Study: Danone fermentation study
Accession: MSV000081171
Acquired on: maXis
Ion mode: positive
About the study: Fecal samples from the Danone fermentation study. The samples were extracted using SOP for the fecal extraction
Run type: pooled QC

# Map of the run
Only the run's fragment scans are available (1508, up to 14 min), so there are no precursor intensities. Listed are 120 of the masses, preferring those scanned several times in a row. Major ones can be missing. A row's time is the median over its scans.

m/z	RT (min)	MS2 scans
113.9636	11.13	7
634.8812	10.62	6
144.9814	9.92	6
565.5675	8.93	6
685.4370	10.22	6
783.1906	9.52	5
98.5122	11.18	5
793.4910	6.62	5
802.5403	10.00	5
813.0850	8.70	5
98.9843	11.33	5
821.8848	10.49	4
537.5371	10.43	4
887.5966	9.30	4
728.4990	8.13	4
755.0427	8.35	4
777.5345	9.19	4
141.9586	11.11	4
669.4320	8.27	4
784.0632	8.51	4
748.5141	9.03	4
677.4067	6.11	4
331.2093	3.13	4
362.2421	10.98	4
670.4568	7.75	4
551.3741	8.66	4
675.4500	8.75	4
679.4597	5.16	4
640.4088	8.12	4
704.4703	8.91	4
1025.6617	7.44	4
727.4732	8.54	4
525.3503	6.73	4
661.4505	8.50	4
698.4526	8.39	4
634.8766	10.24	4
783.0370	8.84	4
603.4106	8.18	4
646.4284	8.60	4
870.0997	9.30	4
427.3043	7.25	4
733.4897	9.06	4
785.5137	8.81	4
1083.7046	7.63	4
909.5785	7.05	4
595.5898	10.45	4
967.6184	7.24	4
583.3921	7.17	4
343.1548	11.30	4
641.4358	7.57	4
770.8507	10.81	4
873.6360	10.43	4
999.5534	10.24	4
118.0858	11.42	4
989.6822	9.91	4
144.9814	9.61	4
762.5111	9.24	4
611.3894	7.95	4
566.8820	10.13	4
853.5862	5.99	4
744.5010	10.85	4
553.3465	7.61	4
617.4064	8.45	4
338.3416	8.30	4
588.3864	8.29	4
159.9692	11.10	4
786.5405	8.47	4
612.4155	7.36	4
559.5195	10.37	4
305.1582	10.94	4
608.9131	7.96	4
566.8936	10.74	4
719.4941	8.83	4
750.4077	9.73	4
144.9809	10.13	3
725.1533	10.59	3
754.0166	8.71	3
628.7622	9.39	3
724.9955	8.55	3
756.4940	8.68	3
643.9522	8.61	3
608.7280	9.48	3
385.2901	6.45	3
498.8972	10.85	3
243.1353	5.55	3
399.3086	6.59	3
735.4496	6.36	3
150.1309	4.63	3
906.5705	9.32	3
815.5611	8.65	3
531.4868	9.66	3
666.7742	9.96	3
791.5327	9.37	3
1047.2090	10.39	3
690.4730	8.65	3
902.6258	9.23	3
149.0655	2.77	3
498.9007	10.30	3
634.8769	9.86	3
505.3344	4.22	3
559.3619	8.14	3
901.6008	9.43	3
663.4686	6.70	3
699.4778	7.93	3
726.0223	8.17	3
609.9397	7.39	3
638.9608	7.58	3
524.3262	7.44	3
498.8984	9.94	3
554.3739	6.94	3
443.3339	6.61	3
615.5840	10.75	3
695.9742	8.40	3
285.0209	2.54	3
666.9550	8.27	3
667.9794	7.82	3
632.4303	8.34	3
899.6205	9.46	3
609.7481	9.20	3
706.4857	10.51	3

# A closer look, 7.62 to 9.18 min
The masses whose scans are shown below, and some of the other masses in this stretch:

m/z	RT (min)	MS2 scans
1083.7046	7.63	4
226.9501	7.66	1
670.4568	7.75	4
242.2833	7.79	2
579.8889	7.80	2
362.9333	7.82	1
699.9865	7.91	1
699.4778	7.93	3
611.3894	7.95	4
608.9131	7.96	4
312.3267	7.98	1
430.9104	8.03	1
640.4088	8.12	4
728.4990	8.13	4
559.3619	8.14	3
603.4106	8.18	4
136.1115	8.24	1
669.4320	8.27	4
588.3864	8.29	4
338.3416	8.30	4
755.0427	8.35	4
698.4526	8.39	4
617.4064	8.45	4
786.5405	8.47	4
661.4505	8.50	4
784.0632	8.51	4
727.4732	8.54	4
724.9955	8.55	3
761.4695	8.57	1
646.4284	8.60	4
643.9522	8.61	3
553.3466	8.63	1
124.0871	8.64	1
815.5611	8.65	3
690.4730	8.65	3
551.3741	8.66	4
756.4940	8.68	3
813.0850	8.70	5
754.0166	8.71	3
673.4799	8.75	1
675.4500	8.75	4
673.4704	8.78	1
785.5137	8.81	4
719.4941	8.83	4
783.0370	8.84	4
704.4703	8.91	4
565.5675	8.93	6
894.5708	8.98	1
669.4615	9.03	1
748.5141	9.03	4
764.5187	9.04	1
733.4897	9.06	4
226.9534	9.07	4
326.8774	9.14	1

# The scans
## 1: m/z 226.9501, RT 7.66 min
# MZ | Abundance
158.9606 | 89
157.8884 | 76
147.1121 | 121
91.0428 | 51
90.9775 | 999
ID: Reads as salt cluster ion.

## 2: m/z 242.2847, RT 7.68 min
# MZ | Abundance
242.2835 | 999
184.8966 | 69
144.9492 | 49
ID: Tentative composition C16H36N+. A better scan would help confirm this.

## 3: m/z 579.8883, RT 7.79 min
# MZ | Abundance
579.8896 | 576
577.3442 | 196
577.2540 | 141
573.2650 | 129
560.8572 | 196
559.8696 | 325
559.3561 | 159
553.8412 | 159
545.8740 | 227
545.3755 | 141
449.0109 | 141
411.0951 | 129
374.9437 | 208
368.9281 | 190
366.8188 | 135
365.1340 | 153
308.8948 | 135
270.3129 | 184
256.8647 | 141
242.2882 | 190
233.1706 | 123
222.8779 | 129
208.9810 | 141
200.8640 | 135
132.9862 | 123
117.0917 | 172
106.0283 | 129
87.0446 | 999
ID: Low-mass fragments fit 117.0917 C6H13O2+, 87.0446 C4H7O2+.

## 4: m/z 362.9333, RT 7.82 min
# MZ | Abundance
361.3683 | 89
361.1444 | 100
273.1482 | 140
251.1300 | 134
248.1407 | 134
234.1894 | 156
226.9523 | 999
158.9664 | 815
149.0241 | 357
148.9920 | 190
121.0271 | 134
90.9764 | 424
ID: Reads as inorganic or metal-containing ion.

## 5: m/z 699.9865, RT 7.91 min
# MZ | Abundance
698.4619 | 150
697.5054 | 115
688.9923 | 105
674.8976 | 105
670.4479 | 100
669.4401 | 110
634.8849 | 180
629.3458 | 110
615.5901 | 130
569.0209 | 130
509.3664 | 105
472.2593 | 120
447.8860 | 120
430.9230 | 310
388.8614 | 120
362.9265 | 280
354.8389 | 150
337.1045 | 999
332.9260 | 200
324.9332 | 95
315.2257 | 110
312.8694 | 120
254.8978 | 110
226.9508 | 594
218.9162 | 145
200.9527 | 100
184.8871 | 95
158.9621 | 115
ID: Reads as inorganic or metal-containing ion.

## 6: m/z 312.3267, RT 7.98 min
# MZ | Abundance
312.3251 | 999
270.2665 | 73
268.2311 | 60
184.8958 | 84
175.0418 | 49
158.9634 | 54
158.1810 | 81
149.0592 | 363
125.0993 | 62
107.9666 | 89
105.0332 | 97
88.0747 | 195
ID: Ion formula C20H42NO+; adduct and structure open. A better scan would help confirm this.

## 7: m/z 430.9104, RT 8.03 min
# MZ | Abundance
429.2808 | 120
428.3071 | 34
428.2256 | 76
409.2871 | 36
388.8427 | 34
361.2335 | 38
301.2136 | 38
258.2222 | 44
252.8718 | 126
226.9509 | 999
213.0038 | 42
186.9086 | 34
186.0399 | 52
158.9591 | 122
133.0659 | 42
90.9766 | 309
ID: Reads as salt cluster ion.

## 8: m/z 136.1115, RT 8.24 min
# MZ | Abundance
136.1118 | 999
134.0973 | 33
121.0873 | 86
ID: Tentative composition C9H14N+. A better scan would help confirm this.

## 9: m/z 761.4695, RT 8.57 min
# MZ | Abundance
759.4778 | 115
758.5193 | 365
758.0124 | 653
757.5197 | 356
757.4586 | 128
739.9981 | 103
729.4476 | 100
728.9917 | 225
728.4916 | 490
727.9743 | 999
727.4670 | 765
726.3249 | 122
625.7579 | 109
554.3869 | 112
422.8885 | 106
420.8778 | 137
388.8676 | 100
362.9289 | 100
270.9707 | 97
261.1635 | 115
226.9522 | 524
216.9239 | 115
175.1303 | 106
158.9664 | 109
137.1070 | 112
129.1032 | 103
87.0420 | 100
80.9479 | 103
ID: Low-mass fragments fit 137.1070 C8H13N2+.

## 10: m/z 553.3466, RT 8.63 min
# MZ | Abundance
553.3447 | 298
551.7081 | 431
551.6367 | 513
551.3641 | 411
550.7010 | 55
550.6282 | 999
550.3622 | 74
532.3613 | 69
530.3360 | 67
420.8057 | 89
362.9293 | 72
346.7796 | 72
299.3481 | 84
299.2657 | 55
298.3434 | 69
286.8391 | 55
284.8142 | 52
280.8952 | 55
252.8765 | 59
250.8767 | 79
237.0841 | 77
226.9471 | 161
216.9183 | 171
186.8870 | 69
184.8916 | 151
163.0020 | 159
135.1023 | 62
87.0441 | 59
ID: Low-mass fragments fit 135.1023 C6H15O3+, 87.0441 C4H7O2+.

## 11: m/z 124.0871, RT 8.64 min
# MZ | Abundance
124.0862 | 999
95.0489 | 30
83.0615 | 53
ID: Tentative composition C6H10N3+. A better scan would help confirm this.

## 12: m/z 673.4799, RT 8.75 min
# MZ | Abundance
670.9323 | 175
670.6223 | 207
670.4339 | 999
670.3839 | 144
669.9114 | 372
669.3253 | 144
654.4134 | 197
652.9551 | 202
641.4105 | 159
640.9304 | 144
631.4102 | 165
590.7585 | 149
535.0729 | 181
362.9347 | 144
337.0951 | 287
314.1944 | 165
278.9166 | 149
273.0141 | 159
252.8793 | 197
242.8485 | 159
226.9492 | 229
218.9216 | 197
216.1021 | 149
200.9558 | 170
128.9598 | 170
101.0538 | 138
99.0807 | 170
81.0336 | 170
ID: Low-mass fragments fit 99.0807 C6H11O+, 81.0336 C5H5O+.

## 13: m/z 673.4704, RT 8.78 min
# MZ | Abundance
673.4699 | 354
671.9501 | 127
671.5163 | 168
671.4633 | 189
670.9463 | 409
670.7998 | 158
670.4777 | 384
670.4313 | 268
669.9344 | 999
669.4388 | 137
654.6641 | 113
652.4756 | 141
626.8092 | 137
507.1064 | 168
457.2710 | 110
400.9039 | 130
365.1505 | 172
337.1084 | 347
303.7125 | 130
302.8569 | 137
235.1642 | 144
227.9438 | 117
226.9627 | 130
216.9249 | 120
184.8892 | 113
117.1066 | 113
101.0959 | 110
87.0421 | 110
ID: Tentative composition C40H65O8+. A better scan would help confirm this. Much of the strong signal is not assigned to this ion.

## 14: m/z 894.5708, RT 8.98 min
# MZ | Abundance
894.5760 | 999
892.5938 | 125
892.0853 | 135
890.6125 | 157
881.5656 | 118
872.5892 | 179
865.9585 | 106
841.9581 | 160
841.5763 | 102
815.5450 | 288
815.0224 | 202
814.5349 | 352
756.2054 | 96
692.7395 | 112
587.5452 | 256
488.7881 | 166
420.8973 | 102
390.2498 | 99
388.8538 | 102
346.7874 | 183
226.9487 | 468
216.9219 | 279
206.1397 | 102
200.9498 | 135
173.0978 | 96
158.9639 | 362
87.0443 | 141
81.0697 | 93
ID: Low-mass fragments fit 87.0443 C4H7O2+, 81.0697 C6H9+.

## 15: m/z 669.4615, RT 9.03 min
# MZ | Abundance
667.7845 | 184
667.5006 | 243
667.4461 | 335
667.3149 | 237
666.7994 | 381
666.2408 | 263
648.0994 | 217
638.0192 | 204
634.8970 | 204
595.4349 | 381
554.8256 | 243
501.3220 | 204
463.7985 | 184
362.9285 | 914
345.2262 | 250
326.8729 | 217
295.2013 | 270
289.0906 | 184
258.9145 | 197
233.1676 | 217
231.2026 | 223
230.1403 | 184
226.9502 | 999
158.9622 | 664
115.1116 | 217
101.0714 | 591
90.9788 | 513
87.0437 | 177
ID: Low-mass fragments fit 101.0714 C4H9N2O+, 87.0437 C4H7O2+.

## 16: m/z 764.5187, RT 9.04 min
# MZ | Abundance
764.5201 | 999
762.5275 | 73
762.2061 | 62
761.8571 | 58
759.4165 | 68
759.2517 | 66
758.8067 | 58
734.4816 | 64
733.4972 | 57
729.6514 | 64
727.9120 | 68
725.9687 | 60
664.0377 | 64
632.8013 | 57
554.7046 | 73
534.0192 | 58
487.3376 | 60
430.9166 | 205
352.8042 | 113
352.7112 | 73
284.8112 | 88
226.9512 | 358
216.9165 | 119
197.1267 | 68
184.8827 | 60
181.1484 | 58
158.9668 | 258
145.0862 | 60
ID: Tentative composition C43H75NO8P+. A better scan would help confirm this.

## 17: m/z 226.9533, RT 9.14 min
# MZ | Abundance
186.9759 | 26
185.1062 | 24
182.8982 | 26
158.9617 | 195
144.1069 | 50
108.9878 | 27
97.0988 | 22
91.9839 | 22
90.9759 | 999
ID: Reads as salt cluster ion.

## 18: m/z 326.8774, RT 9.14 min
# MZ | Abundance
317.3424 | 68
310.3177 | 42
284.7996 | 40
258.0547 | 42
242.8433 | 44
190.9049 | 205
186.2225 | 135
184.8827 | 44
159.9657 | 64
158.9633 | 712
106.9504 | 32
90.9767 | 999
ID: Probably not a sample metabolite as such: salt cluster ion, C2H6O6Cl2Na4K+.

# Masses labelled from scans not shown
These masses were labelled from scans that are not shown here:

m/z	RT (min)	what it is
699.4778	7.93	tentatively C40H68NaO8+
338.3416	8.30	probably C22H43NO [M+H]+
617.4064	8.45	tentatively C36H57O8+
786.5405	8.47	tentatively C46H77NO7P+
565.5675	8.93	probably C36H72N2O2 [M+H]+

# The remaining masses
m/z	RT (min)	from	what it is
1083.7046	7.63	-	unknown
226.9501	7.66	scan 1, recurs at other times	probably a salt cluster ion (perhaps background, or a peak's tail)
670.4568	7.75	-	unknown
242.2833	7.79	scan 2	tentatively C16H36N+
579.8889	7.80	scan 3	unknown
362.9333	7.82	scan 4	probably an inorganic or metal-containing ion
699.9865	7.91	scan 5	probably an inorganic or metal-containing ion
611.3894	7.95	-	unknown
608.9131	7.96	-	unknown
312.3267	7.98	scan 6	probably C20H42NO+
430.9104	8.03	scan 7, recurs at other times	probably a salt cluster ion (perhaps background, or a peak's tail)
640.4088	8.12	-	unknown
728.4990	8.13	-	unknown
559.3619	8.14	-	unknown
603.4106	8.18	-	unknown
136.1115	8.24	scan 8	tentatively C9H14N+
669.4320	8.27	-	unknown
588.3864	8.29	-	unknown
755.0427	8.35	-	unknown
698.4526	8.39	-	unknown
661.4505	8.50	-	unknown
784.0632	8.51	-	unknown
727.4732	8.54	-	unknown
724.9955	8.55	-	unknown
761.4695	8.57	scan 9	unknown
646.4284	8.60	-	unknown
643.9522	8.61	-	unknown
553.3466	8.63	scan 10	unknown
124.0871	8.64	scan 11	tentatively C6H10N3+
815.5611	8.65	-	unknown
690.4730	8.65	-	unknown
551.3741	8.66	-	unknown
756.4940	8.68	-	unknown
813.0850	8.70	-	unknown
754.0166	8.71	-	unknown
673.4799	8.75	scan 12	unknown
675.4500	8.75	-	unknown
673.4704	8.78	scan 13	tentatively C40H65O8+ (the spectrum may be mixed)
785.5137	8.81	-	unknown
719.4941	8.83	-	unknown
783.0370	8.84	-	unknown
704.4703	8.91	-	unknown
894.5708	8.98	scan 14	unknown
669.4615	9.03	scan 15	unknown
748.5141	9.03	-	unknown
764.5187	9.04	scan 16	tentatively C43H75NO8P+
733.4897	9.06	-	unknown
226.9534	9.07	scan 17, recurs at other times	probably a salt cluster ion (perhaps background, or a peak's tail)
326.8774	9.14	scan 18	probably a salt cluster ion